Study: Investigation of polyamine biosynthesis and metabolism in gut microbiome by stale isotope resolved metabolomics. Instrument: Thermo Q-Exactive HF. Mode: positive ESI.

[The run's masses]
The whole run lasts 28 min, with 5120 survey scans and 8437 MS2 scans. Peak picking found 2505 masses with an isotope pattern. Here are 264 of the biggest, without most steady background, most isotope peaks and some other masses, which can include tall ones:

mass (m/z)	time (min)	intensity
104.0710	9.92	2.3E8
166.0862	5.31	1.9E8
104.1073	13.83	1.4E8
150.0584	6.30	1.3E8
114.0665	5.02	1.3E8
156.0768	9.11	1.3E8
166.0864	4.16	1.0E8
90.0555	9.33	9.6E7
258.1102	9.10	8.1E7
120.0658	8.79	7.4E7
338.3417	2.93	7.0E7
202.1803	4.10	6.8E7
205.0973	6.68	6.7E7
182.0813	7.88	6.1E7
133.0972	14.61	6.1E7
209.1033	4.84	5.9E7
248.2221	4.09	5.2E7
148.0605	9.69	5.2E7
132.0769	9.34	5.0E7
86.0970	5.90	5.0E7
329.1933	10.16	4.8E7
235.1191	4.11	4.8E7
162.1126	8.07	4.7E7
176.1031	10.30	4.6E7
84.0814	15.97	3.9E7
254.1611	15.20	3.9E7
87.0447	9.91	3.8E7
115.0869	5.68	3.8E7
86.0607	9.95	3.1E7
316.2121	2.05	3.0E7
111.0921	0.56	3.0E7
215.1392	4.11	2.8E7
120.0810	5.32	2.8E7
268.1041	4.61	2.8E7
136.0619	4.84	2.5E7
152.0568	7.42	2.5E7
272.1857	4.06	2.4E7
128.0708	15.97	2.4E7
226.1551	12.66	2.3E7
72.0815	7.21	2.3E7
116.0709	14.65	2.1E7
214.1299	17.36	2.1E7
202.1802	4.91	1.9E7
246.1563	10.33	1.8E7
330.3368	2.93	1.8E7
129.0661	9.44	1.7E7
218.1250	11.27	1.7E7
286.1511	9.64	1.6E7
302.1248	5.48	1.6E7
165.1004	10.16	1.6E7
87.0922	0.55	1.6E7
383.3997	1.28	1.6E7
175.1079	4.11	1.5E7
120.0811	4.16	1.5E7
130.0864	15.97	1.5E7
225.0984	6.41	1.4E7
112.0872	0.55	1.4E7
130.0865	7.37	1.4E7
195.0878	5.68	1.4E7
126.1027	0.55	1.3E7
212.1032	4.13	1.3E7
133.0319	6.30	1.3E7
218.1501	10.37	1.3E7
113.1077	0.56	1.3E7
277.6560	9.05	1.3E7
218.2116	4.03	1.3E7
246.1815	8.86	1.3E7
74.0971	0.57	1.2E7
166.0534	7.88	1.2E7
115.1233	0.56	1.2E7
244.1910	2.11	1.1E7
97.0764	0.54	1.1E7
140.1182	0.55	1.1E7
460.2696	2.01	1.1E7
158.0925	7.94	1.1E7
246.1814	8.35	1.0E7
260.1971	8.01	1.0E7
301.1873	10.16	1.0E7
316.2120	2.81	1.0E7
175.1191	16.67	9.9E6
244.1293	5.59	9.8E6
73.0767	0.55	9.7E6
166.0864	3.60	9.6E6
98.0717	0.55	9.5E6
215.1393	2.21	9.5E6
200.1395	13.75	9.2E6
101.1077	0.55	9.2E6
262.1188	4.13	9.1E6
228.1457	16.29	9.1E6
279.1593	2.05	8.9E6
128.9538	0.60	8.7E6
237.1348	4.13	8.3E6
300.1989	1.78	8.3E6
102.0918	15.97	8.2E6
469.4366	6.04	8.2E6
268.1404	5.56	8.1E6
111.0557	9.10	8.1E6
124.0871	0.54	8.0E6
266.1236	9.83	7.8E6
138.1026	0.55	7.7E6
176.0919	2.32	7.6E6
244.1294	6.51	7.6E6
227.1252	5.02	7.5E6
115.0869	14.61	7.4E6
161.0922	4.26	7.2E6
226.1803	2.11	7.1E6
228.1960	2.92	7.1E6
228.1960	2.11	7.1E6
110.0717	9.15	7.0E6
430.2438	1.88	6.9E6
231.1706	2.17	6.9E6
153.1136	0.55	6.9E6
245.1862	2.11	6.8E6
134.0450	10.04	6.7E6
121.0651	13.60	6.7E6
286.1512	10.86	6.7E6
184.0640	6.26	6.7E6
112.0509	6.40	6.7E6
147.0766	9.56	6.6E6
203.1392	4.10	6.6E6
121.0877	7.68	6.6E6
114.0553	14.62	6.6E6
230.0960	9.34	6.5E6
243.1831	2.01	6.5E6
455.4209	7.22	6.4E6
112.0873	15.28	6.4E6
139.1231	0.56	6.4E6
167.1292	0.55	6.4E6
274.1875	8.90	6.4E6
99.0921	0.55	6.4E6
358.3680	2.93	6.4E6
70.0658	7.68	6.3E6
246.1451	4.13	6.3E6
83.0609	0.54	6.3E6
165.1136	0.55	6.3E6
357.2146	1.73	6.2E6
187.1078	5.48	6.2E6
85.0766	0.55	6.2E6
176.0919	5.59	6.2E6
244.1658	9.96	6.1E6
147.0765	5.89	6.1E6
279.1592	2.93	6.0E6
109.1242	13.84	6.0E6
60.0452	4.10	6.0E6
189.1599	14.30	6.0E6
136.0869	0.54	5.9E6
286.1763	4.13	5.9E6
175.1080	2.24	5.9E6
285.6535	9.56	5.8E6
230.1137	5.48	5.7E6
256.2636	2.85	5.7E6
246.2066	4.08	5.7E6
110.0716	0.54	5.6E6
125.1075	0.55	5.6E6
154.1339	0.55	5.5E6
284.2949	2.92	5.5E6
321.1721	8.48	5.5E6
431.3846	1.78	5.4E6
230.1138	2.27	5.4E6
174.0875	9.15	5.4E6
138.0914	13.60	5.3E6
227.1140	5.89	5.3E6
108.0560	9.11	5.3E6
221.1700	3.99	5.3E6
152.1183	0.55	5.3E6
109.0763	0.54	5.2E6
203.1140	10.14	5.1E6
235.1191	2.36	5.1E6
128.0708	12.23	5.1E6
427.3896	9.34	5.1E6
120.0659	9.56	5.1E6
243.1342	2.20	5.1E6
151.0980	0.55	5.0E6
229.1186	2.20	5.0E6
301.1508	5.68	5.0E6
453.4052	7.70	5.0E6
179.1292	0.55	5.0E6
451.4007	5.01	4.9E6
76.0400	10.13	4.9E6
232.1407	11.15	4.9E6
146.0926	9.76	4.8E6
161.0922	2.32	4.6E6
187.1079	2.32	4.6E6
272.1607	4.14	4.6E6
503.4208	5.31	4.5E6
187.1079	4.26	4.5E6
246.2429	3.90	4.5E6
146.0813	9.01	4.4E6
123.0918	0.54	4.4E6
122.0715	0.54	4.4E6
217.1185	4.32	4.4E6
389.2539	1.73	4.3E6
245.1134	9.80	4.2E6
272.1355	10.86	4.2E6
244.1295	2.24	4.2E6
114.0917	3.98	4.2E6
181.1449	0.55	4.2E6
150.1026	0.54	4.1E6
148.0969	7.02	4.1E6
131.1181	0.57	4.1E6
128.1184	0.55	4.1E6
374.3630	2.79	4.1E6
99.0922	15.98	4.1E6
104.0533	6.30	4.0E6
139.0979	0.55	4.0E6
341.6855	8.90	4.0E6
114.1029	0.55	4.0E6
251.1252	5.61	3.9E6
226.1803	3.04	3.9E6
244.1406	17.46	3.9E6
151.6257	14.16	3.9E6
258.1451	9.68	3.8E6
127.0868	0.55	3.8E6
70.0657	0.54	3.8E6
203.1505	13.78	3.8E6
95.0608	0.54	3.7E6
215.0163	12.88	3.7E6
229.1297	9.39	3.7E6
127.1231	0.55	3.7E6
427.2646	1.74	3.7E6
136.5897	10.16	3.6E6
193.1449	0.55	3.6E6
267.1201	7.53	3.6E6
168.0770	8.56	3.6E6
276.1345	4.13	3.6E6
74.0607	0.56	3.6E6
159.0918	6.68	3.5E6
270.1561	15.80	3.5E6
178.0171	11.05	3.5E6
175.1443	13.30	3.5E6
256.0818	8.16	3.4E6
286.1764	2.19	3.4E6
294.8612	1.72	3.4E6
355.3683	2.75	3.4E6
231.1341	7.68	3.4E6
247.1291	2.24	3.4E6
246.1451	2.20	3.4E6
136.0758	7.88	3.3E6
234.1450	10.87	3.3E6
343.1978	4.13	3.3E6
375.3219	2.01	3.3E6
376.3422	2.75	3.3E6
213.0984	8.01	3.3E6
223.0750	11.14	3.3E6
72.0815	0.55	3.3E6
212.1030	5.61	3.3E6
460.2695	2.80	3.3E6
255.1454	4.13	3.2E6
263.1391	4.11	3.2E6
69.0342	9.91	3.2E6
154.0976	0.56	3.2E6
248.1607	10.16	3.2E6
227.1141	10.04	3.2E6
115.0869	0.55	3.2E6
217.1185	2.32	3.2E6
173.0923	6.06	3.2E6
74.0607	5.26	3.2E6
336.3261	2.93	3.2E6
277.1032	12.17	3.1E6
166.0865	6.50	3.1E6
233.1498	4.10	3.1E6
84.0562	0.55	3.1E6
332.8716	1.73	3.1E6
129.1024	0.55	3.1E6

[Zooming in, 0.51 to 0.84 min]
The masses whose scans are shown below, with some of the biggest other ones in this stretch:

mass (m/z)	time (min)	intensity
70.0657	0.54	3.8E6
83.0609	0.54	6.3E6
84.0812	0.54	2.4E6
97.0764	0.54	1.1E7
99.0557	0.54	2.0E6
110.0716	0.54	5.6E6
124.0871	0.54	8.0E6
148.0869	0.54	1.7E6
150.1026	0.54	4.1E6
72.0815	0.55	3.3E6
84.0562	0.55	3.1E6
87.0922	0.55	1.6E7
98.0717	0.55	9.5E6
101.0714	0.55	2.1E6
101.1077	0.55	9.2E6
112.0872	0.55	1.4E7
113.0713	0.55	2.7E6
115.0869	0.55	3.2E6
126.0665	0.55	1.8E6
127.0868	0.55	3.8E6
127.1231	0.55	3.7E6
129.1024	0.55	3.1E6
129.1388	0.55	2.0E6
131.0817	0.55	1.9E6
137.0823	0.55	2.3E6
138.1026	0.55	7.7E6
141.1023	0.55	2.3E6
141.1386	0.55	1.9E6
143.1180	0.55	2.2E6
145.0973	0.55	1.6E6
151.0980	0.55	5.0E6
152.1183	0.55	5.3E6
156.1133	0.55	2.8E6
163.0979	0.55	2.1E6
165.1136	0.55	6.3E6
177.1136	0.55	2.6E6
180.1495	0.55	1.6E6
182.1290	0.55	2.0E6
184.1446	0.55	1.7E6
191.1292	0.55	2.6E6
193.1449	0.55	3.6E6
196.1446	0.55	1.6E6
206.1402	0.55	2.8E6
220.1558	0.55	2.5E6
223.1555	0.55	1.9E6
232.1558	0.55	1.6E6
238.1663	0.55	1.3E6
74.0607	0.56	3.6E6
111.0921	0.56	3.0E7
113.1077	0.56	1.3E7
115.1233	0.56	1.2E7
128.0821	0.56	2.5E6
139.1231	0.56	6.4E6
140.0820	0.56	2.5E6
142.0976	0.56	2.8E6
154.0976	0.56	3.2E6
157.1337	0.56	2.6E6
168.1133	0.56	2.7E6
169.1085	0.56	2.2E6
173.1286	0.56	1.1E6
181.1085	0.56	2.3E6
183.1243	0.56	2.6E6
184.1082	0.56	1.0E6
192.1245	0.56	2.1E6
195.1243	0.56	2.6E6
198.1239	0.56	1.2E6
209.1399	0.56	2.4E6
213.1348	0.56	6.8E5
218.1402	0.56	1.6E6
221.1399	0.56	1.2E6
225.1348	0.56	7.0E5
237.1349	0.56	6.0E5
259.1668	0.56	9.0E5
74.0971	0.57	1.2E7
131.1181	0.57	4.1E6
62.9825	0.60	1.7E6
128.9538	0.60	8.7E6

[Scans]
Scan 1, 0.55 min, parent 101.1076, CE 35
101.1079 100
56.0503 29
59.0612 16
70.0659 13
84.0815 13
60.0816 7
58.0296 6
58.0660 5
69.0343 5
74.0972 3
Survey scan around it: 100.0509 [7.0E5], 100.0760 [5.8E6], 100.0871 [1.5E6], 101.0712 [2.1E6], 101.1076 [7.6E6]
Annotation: C5H13N2+; most likely C5H12N2 as [M+H]+. No structure assigned.
Fragment ions: 56.0503 = C3H6N+ (loss of C2H7N); 58.0660 = C3H8N+ (loss of C2H5N); 59.0612 = C2H7N2+ (loss of C3H6); 60.0816 = C3H10N+ (loss of C2H3N); 70.0659 = C4H8N+ (loss of CH5N); 74.0972 = C4H12N+ (loss of HCN); 84.0815 = C5H10N+ (loss of NH3); 101.1079 = precursor

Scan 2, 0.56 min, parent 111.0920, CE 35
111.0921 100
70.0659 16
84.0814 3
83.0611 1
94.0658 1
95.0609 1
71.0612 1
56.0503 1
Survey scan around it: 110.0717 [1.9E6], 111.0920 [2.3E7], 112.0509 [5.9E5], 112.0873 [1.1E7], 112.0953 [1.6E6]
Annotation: The ion is C6H11N2+.
Fragment ions: 70.0659 = C4H8N+ (loss of C2H3N); 71.0612 = C3H7N2+ (loss of C3H4); 83.0611 = C4H7N2+ (loss of C2H4); 84.0814 = C5H10N+ (loss of HCN); 94.0658 = C6H8N+ (loss of NH3); 95.0609 = C5H7N2+ (loss of CH4); 111.0921 = precursor

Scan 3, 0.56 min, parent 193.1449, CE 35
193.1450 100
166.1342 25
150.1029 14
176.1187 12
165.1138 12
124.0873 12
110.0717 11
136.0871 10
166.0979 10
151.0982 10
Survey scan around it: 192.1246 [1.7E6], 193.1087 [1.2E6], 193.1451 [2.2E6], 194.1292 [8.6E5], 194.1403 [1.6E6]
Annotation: The ion is C10H17N4+. This ion alone may not settle the call.
Fragment ions: 110.0717 = C5H8N3+ (loss of C5H9N); 124.0873 = C6H10N3+ (loss of C4H7N); 136.0871 = C7H10N3+ (loss of C3H7N); 150.1029 = C8H12N3+ (loss of C2H5N); 151.0982 = C7H11N4+ (loss of C3H6); 165.1138 = C8H13N4+ (loss of C2H4); 166.1342 = C9H16N3+ (loss of HCN); 176.1187 = C10H14N3+ (loss of NH3); 193.1450 = precursor

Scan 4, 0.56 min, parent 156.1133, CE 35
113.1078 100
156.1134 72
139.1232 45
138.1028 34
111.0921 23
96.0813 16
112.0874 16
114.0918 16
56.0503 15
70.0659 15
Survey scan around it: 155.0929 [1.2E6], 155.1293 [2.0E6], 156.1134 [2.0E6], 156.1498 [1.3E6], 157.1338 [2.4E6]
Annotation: C7H14N3O+; most likely C7H13N3O as [M+H]+. No structure assigned. The spectrum may be mixed.
Fragment ions: 56.0503 = C3H6N+; 70.0659 = C4H8N+ (loss of C3H6N2O); 96.0813 = C6H10N+ (loss of CH4N2O); 111.0921 = C6H11N2+ (loss of CH3NO); 112.0874 = C5H10N3+ (loss of C2H4O); 113.1078 = C6H13N2+ (loss of HNCO); 114.0918 = C6H12NO+ (loss of CH2N2); 138.1028 = C7H12N3+ (loss of H2O); 156.1134 = precursor

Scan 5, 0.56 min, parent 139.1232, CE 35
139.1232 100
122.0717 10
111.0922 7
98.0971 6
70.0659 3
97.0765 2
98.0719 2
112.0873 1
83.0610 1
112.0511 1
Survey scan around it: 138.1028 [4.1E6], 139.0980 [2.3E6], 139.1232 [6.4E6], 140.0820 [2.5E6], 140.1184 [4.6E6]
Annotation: Ion formula probably C8H15N2+.
Fragment ions: 70.0659 = C4H8N+ (loss of C4H7N); 83.0610 = C4H7N2+ (loss of C4H8); 97.0765 = C5H9N2+ (loss of C3H6); 98.0971 = C6H12N+ (loss of C2H3N); 111.0922 = C6H11N2+ (loss of C2H4); 139.1232 = precursor

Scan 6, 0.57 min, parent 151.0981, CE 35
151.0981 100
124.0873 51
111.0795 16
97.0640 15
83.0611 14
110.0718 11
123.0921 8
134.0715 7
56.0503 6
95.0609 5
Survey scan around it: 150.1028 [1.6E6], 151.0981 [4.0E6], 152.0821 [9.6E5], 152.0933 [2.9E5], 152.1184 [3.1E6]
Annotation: The ion is C7H11N4+.
Fragment ions: 56.0503 = C3H6N+ (loss of C4H5N3); 83.0611 = C4H7N2+ (loss of C3H4N2); 95.0609 = C5H7N2+ (loss of C2H4N2); 110.0718 = C5H8N3+ (loss of C2H3N); 124.0873 = C6H10N3+ (loss of HCN); 134.0715 = C7H8N3+ (loss of NH3); 151.0981 = precursor

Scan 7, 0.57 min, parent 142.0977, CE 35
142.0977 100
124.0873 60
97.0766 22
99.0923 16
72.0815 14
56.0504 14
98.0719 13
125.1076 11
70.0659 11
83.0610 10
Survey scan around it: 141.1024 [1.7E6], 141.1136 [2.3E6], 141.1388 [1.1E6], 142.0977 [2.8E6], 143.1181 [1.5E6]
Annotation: The ion is C6H12N3O+.
Fragment ions: 56.0504 = C3H6N+ (loss of C3H6N2O); 70.0659 = C4H8N+ (loss of C2H4N2O); 72.0815 = C4H10N+ (loss of C2H2N2O); 83.0610 = C4H7N2+ (loss of C2H5NO); 97.0766 = C5H9N2+ (loss of CH3NO); 98.0719 = C4H8N3+ (loss of C2H4O); 99.0923 = C5H11N2+ (loss of HNCO); 124.0873 = C6H10N3+ (loss of H2O); 142.0977 = precursor

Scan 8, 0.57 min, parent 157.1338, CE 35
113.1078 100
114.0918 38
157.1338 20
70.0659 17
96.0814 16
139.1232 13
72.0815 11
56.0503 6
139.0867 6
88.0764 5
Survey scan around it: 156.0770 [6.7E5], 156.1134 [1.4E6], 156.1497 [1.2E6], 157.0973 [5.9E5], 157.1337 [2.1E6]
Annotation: The ion is C8H17N2O+.
Fragment ions: 56.0503 = C3H6N+; 70.0659 = C4H8N+ (loss of C4H9NO); 72.0815 = C4H10N+ (loss of C4H7NO); 88.0764 = C4H10NO+ (loss of C4H7N); 96.0814 = C6H10N+ (loss of C2H7NO); 113.1078 = C6H13N2+ (loss of C2H4O); 114.0918 = C6H12NO+ (loss of C2H5N); 139.1232 = C8H15N2+ (loss of H2O); 157.1338 = precursor

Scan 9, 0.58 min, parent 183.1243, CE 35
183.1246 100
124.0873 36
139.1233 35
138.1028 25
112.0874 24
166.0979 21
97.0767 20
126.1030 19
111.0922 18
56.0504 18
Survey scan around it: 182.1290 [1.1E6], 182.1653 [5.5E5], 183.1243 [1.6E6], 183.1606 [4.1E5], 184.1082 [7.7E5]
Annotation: C8H15N4O+; most likely C8H14N4O as [M+H]+. No structure assigned.
Candidates for C8H14N4O [M+H]+, with the chance of each: CC(=O)NN(C)CCc1cnc[nH]1 (in silico): 0.10; not listed: 0.90
Fragment ions: 56.0504 = C3H6N+; 97.0767 = C5H9N2+ (loss of C3H6N2O); 111.0922 = C6H11N2+ (loss of C2H4N2O); 112.0874 = C5H10N3+ (loss of C3H5NO); 124.0873 = C6H10N3+ (loss of C2H5NO); 126.1030 = C6H12N3+ (loss of C2H3NO); 138.1028 = C7H12N3+ (loss of CH3NO); 166.0979 = C8H12N3O+ (loss of NH3); 183.1246 = precursor

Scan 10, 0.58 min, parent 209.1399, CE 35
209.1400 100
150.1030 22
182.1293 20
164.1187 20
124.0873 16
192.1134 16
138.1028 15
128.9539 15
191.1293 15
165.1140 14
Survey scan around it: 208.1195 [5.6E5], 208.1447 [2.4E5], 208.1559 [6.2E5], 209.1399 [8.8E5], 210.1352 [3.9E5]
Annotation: Ion formula probably C10H17N4O+. This ion alone may not settle the call.
Fragment ions: 124.0873 = C6H10N3+ (loss of C4H7NO); 138.1028 = C7H12N3+ (loss of C3H5NO); 150.1030 = C8H12N3+ (loss of C2H5NO); 164.1187 = C9H14N3+ (loss of CH3NO); 165.1140 = C8H13N4+ (loss of C2H4O); 182.1293 = C9H16N3O+ (loss of HCN); 191.1293 = C10H15N4+ (loss of H2O); 192.1134 = C10H14N3O+ (loss of NH3); 209.1400 = precursor

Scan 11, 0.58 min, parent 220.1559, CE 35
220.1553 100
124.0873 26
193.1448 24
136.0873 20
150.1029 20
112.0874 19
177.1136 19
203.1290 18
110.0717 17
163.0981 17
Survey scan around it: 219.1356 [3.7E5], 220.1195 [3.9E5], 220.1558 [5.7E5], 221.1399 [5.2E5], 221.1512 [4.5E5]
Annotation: Ion formula probably C11H18N5+. The spectrum may be mixed.
Fragment ions: 110.0717 = C5H8N3+; 112.0874 = C5H10N3+; 124.0873 = C6H10N3+ (loss of C5H8N2); 136.0873 = C7H10N3+ (loss of C4H8N2); 150.1029 = C8H12N3+ (loss of C3H6N2); 163.0981 = C8H11N4+ (loss of C3H7N); 193.1448 = C10H17N4+ (loss of HCN); 203.1290 = C11H15N4+ (loss of NH3); 220.1553 = precursor

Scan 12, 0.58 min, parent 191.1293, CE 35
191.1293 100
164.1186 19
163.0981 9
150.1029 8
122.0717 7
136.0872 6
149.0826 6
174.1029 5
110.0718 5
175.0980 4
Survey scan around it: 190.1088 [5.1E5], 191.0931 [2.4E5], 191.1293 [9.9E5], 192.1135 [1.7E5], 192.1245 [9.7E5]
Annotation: Ion formula probably C10H15N4+.
Fragment ions: 110.0718 = C5H8N3+ (loss of C5H7N); 122.0717 = C6H8N3+ (loss of C4H7N); 136.0872 = C7H10N3+ (loss of C3H5N); 149.0826 = C7H9N4+ (loss of C3H6); 150.1029 = C8H12N3+ (loss of C2H3N); 163.0981 = C8H11N4+ (loss of C2H4); 164.1186 = C9H14N3+ (loss of HCN); 174.1029 = C10H12N3+ (loss of NH3); 175.0980 = C9H11N4+ (loss of CH4); 191.1293 = precursor

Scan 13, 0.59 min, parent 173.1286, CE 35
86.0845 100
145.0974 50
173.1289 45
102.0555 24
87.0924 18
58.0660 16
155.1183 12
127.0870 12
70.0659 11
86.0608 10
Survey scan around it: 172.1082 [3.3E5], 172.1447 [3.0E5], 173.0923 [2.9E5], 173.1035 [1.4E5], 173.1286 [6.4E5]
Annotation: C8H17N2O2+; most likely C8H16N2O2 as [M+H]+. No structure assigned.
Fragment ions: 58.0660 = C3H8N+; 70.0659 = C4H8N+; 86.0608 = C4H8NO+ (loss of C4H9NO); 87.0924 = C4H11N2+ (loss of C4H6O2); 102.0555 = C4H8NO2+ (loss of C4H9N); 127.0870 = C6H11N2O+ (loss of C2H6O); 145.0974 = C6H13N2O2+ (loss of C2H4); 155.1183 = C8H15N2O+ (loss of H2O); 173.1289 = precursor

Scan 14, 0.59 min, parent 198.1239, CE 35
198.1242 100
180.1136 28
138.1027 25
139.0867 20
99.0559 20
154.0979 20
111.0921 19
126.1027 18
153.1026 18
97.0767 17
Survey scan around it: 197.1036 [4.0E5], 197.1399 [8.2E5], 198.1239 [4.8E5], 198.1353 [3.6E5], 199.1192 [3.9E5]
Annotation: C9H16N3O2+; most likely C9H15N3O2 as [M+H]+. No structure assigned. The spectrum may be mixed.
Fragment ions: 97.0767 = C5H9N2+; 99.0559 = C4H7N2O+ (loss of C5H9NO); 111.0921 = C6H11N2+ (loss of C3H5NO2); 126.1027 = C6H12N3+ (loss of C3H4O2); 138.1027 = C7H12N3+ (loss of C2H4O2); 139.0867 = C7H11N2O+ (loss of C2H5NO); 153.1026 = C8H13N2O+ (loss of CH3NO); 154.0979 = C7H12N3O+ (loss of C2H4O); 180.1136 = C9H14N3O+ (loss of H2O); 198.1242 = precursor

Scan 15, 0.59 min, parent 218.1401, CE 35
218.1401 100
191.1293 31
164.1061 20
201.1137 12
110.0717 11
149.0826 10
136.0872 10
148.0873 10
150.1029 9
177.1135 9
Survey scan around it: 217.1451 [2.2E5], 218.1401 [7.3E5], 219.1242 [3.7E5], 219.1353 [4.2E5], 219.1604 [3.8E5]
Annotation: The ion is C11H16N5+. This ion alone may not settle the call.
Fragment ions: 110.0717 = C5H8N3+; 136.0872 = C7H10N3+ (loss of C4H6N2); 148.0873 = C8H10N3+ (loss of C3H6N2); 149.0826 = C7H9N4+ (loss of C4H7N); 150.1029 = C8H12N3+ (loss of C3H4N2); 164.1061 = C8H12N4+•; 191.1293 = C10H15N4+ (loss of HCN); 201.1137 = C11H13N4+ (loss of NH3); 218.1401 = precursor

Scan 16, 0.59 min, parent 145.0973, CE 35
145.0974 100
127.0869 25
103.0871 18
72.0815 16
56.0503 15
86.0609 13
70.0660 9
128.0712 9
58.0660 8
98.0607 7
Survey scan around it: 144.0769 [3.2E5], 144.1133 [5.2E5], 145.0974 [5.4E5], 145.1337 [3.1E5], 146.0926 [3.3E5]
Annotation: C6H13N2O2+; most likely C6H12N2O2 as [M+H]+. No structure assigned.
Candidates for C6H12N2O2 [M+H]+, with the chance of each: N-(3-aminopropyl)-2-oxopropanamide, CC(=O)C(=O)NCCCN: 0.16; not listed: 0.84
Fragment ions: 56.0503 = C3H6N+ (loss of C3H7NO2); 58.0660 = C3H8N+ (loss of C3H5NO2); 70.0660 = C4H8N+ (loss of C2H5NO2); 72.0815 = C4H10N+ (loss of C2H3NO2); 86.0609 = C4H8NO+ (loss of C2H5NO); 98.0607 = C5H8NO+ (loss of CH5NO); 103.0871 = C4H11N2O+ (loss of C2H2O); 127.0869 = C6H11N2O+ (loss of H2O); 128.0712 = C6H10NO2+ (loss of NH3); 145.0974 = precursor

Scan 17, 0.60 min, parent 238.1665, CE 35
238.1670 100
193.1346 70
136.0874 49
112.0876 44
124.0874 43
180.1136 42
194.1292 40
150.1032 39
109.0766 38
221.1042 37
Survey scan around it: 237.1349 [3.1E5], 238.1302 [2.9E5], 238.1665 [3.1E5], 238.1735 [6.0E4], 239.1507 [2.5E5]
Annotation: Ion formula probably C11H20N5O+. This ion alone may not settle the call. The spectrum may be mixed.
Fragment ions: 109.0766 = C6H9N2+; 112.0876 = C5H10N3+; 124.0874 = C6H10N3+; 136.0874 = C7H10N3+; 150.1032 = C8H12N3+ (loss of C3H8N2O); 180.1136 = C9H14N3O+ (loss of C2H6N2); 194.1292 = C10H16N3O+ (loss of CH4N2); 238.1670 = precursor

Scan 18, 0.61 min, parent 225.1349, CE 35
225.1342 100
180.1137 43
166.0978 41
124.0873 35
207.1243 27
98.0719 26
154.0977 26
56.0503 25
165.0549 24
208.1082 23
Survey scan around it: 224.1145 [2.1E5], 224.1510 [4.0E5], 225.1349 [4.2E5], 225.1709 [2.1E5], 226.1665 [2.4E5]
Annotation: Ion formula probably C10H17N4O2+. The spectrum may be mixed.
Fragment ions: 56.0503 = C3H6N+; 98.0719 = C4H8N3+; 124.0873 = C6H10N3+; 154.0977 = C7H12N3O+ (loss of C3H5NO); 165.0549 = C7H7N3O2+•; 166.0978 = C8H12N3O+ (loss of C2H5NO); 180.1137 = C9H14N3O+ (loss of CH3NO); 207.1243 = C10H15N4O+ (loss of H2O); 208.1082 = C10H14N3O2+ (loss of NH3); 225.1342 = precursor

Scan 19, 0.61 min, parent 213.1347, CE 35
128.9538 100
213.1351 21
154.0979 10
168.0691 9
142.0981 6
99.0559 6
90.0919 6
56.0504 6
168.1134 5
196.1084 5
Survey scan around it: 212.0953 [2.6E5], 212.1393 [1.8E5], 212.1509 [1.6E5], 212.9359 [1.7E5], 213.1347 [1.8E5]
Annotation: Ion formula probably C9H17N4O2+. This ion alone may not settle the call. The spectrum may be mixed.

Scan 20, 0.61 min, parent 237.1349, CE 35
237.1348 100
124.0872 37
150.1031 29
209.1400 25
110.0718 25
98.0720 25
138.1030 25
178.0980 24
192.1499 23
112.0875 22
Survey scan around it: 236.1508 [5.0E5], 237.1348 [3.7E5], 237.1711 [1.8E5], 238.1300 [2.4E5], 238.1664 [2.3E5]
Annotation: Ion formula probably C11H17N4O2+. The spectrum may be mixed.
Fragment ions: 98.0720 = C4H8N3+; 110.0718 = C5H8N3+; 112.0875 = C5H10N3+; 124.0872 = C6H10N3+; 138.1030 = C7H12N3+ (loss of C4H5NO2); 150.1031 = C8H12N3+ (loss of C3H5NO2); 178.0980 = C9H12N3O+ (loss of C2H5NO); 209.1400 = C10H17N4O+ (loss of CO); 237.1348 = precursor

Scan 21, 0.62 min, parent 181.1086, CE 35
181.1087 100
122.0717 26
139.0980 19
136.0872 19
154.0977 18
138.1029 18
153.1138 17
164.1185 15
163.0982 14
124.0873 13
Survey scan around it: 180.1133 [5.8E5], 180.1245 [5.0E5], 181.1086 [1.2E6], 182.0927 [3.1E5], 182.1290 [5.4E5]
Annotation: The ion is C8H13N4O+.
Fragment ions: 122.0717 = C6H8N3+ (loss of C2H5NO); 124.0873 = C6H10N3+ (loss of C2H3NO); 136.0872 = C7H10N3+ (loss of CH3NO); 138.1029 = C7H12N3+ (loss of HNCO); 139.0980 = C6H11N4+ (loss of C2H2O); 153.1138 = C7H13N4+ (loss of CO); 154.0977 = C7H12N3O+ (loss of HCN); 163.0982 = C8H11N4+ (loss of H2O); 181.1087 = precursor

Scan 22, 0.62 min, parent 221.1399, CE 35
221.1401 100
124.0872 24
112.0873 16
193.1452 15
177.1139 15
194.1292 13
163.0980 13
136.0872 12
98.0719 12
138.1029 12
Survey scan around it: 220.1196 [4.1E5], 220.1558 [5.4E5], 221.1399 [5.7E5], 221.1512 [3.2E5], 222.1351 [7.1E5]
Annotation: The ion is C11H17N4O+. This ion alone may not settle the call.
Fragment ions: 98.0719 = C4H8N3+; 112.0873 = C5H10N3+; 124.0872 = C6H10N3+ (loss of C5H7NO); 136.0872 = C7H10N3+ (loss of C4H7NO); 138.1029 = C7H12N3+ (loss of C4H5NO); 163.0980 = C8H11N4+ (loss of C3H6O); 193.1452 = C10H17N4+ (loss of CO); 194.1292 = C10H16N3O+ (loss of HCN); 221.1401 = precursor

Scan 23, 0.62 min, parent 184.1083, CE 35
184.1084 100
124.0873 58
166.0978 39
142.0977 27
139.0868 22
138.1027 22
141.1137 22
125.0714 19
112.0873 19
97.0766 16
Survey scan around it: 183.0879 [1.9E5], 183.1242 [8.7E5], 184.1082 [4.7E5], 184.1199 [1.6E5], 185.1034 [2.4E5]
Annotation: The ion is C8H14N3O2+.
Fragment ions: 97.0766 = C5H9N2+ (loss of C3H5NO2); 112.0873 = C5H10N3+ (loss of C3H4O2); 124.0873 = C6H10N3+ (loss of C2H4O2); 125.0714 = C6H9N2O+ (loss of C2H5NO); 138.1027 = C7H12N3+ (loss of CH2O2); 139.0868 = C7H11N2O+ (loss of CH3NO); 142.0977 = C6H12N3O+ (loss of C2H2O); 166.0978 = C8H12N3O+ (loss of H2O); 184.1084 = precursor

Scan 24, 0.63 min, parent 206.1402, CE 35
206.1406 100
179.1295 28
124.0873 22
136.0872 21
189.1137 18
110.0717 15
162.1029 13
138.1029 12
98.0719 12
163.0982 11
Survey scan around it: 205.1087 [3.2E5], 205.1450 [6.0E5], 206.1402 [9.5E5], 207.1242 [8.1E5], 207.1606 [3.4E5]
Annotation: Ion formula probably C10H16N5+.
Fragment ions: 98.0719 = C4H8N3+; 110.0717 = C5H8N3+ (loss of C5H8N2); 124.0873 = C6H10N3+ (loss of C4H6N2); 136.0872 = C7H10N3+ (loss of C3H6N2); 138.1029 = C7H12N3+ (loss of C3H4N2); 162.1029 = C9H12N3+ (loss of CH4N2); 163.0982 = C8H11N4+ (loss of C2H5N); 179.1295 = C9H15N4+ (loss of HCN); 189.1137 = C10H13N4+ (loss of NH3); 206.1406 = precursor

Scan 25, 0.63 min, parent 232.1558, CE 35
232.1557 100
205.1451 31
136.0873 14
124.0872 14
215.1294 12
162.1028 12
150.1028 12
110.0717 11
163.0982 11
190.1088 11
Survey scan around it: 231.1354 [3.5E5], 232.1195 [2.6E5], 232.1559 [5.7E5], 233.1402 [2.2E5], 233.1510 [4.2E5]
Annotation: Ion formula probably C12H18N5+. This ion alone may not settle the call.
Fragment ions: 110.0717 = C5H8N3+; 124.0872 = C6H10N3+; 136.0873 = C7H10N3+ (loss of C5H8N2); 150.1028 = C8H12N3+ (loss of C4H6N2); 162.1028 = C9H12N3+ (loss of C3H6N2); 163.0982 = C8H11N4+ (loss of C4H7N); 190.1088 = C9H12N5+ (loss of C3H6); 205.1451 = C11H17N4+ (loss of HCN); 215.1294 = C12H15N4+ (loss of NH3); 232.1557 = precursor

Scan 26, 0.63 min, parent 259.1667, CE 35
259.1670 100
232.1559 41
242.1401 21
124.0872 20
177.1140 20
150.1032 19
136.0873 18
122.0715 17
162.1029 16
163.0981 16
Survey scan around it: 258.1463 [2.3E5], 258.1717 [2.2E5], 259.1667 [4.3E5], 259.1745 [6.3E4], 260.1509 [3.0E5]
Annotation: Ion formula probably C13H19N6+. This ion alone may not settle the call.
Fragment ions: 122.0715 = C6H8N3+; 124.0872 = C6H10N3+; 136.0873 = C7H10N3+; 150.1032 = C8H12N3+; 162.1029 = C9H12N3+ (loss of C4H7N3); 163.0981 = C8H11N4+ (loss of C5H8N2); 232.1559 = C12H18N5+ (loss of HCN); 242.1401 = C13H16N5+ (loss of NH3); 259.1670 = precursor

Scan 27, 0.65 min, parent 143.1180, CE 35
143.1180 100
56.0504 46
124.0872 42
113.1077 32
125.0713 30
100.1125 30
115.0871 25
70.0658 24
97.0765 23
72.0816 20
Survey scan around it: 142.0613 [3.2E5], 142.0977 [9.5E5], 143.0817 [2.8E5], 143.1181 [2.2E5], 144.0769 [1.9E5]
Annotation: C7H15N2O+; most likely C7H14N2O as [M+H]+. No structure assigned. The spectrum may be mixed.
Fragment ions: 56.0504 = C3H6N+ (loss of C4H9NO); 70.0658 = C4H8N+ (loss of C3H7NO); 72.0816 = C4H10N+ (loss of C3H5NO); 97.0765 = C5H9N2+ (loss of C2H6O); 100.1125 = C6H14N+ (loss of HNCO); 113.1077 = C6H13N2+ (loss of CH2O); 115.0871 = C5H11N2O+ (loss of C2H4); 143.1180 = precursor

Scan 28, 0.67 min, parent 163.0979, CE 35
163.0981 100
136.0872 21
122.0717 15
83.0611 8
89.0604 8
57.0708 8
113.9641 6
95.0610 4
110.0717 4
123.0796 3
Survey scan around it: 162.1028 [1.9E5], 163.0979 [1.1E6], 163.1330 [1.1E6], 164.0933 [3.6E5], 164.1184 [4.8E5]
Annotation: The ion is C8H11N4+. This ion alone may not settle the call.
Fragment ions: 57.0708 = C4H9+; 83.0611 = C4H7N2+ (loss of C4H4N2); 95.0610 = C5H7N2+ (loss of C3H4N2); 110.0717 = C5H8N3+ (loss of C3H3N); 122.0717 = C6H8N3+ (loss of C2H3N); 123.0796 = C6H9N3+•; 136.0872 = C7H10N3+ (loss of HCN); 163.0981 = precursor

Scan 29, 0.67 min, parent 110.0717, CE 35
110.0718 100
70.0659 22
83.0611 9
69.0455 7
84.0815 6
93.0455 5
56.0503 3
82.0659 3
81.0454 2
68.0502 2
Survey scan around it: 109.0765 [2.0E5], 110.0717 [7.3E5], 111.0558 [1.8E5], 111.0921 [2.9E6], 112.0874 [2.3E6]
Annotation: Elutes with scan 6, whose fragments include this mass, so it may be a piece broken off in the ion source. Going by this scan only: The ion is C5H8N3+.
Fragment ions: 56.0503 = C3H6N+ (loss of C2H2N2); 68.0502 = C4H6N+ (loss of CH2N2); 69.0455 = C3H5N2+ (loss of C2H3N); 70.0659 = C4H8N+ (loss of CN2); 81.0454 = C4H5N2+ (loss of CH3N); 83.0611 = C4H7N2+ (loss of HCN); 93.0455 = C5H5N2+ (loss of NH3); 110.0718 = precursor

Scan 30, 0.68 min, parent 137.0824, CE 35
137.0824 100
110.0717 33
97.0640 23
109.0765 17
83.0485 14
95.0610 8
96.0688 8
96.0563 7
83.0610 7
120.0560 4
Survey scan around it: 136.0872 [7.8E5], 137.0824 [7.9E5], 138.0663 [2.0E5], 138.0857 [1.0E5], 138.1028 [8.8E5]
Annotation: The ion is C6H9N4+. This scan alone may not settle the call.
Fragment ions: 83.0610 = C4H7N2+ (loss of C2H2N2); 95.0610 = C5H7N2+ (loss of CH2N2); 96.0563 = C4H6N3+ (loss of C2H3N); 110.0717 = C5H8N3+ (loss of HCN); 120.0560 = C6H6N3+ (loss of NH3); 137.0824 = precursor

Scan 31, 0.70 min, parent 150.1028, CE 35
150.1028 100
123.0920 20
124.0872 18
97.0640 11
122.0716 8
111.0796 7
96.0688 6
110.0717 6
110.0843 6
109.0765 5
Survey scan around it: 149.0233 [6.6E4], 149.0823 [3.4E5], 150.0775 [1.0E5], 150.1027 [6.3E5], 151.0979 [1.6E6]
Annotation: The ion is C8H12N3+.
Fragment ions: 109.0765 = C6H9N2+ (loss of C2H3N); 110.0717 = C5H8N3+ (loss of C3H4); 122.0716 = C6H8N3+ (loss of C2H4); 123.0920 = C7H11N2+ (loss of HCN); 124.0872 = C6H10N3+ (loss of C2H2); 150.1028 = precursor

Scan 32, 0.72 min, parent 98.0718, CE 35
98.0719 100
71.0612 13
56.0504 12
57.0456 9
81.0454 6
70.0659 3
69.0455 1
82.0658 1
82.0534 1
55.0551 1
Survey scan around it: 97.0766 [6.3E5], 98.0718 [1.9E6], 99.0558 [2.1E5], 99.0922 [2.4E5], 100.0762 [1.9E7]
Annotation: The ion is C4H8N3+.
Fragment ions: 56.0504 = C3H6N+ (loss of CH2N2); 57.0456 = C2H5N2+ (loss of C2H3N); 69.0455 = C3H5N2+ (loss of CH3N); 71.0612 = C3H7N2+ (loss of HCN); 81.0454 = C4H5N2+ (loss of NH3); 98.0719 = precursor

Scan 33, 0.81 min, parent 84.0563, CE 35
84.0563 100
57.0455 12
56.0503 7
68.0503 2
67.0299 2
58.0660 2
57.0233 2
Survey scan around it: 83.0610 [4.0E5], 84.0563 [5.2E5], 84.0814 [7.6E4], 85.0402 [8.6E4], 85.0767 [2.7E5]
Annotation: C3H6N3+; most likely C3H5N3 as [M+H]+. No structure assigned.
Fragment ions: 57.0455 = C2H5N2+ (loss of HCN); 67.0299 = C3H3N2+ (loss of NH3); 84.0563 = precursor

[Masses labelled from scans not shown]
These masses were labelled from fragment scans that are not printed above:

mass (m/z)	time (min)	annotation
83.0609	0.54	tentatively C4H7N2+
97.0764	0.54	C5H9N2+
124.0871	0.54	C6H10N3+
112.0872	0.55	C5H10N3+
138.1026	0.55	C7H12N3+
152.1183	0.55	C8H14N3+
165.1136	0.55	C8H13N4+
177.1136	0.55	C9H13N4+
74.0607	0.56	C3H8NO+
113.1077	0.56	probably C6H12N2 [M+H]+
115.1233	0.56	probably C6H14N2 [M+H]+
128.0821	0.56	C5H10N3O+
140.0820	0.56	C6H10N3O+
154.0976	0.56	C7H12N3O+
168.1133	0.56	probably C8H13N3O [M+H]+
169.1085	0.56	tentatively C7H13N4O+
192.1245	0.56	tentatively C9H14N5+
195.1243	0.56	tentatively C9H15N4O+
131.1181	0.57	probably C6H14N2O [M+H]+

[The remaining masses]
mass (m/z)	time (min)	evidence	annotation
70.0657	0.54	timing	probably an in-source fragment of the molecule that gives 101.1077 (C5H12N2)
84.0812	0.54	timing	probably [M+H-NH3]+ of the molecule that gives 101.1077 (C5H12N2)
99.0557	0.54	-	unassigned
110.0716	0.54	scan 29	C5H8N3+
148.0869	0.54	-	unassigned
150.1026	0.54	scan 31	C8H12N3+
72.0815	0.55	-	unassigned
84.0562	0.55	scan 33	probably C3H5N3 [M+H]+
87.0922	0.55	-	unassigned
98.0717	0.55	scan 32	C4H8N3+
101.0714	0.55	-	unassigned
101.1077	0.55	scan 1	probably C5H12N2 [M+H]+
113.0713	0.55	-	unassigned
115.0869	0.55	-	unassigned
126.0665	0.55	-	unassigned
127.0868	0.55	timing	probably [M+H-H2O]+ of the molecule that gives 145.0973 (C6H12N2O2)
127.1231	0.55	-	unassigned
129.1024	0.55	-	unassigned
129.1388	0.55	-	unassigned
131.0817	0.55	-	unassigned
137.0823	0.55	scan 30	probably C6H9N4+
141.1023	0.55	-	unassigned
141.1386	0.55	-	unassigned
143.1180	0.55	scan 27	probably C7H14N2O [M+H]+ (the spectrum may be mixed)
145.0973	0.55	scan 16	probably C6H12N2O2 [M+H]+
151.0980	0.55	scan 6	C7H11N4+
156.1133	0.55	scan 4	probably C7H13N3O [M+H]+ (the spectrum may be mixed)
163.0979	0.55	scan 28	probably C8H11N4+
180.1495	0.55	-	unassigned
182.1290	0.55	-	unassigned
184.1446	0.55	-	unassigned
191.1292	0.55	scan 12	tentatively C10H15N4+
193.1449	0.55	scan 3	probably C10H17N4+
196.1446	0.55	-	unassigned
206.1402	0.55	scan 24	tentatively C10H16N5+
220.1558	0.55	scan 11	tentatively C11H18N5+ (the spectrum may be mixed)
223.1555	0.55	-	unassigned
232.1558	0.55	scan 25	tentatively C12H18N5+
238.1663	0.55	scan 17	tentatively C11H20N5O+ (the spectrum may be mixed)
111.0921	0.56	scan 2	C6H11N2+
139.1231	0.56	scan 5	tentatively C8H15N2+
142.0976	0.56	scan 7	C6H12N3O+
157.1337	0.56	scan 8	C8H17N2O+
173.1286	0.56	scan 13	probably C8H16N2O2 [M+H]+
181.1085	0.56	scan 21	C8H13N4O+
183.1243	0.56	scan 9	probably C8H14N4O [M+H]+
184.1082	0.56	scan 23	C8H14N3O2+
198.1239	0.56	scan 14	probably C9H15N3O2 [M+H]+ (the spectrum may be mixed)
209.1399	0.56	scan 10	tentatively C10H17N4O+
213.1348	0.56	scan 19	tentatively C9H17N4O2+ (the spectrum may be mixed)
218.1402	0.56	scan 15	probably C11H16N5+
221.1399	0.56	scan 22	probably C11H17N4O+
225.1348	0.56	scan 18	tentatively C10H17N4O2+ (the spectrum may be mixed)
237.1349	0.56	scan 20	tentatively C11H17N4O2+ (the spectrum may be mixed)
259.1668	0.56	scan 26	tentatively C13H19N6+
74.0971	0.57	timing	probably an in-source fragment of the molecule that gives 101.1077 (C5H12N2)
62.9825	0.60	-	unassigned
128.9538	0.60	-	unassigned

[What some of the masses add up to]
- At 0.55 min, 4 masses probably come from one molecule, C5H12N2: 101.1077 [M+H]+, 84.0812 [M+H-NH3]+, 70.0657 fragment and 74.0971 fragment.
- At 0.55 min, 2 masses probably come from one molecule, C6H12N2O2: 145.0973 [M+H]+ and 127.0868 [M+H-H2O]+.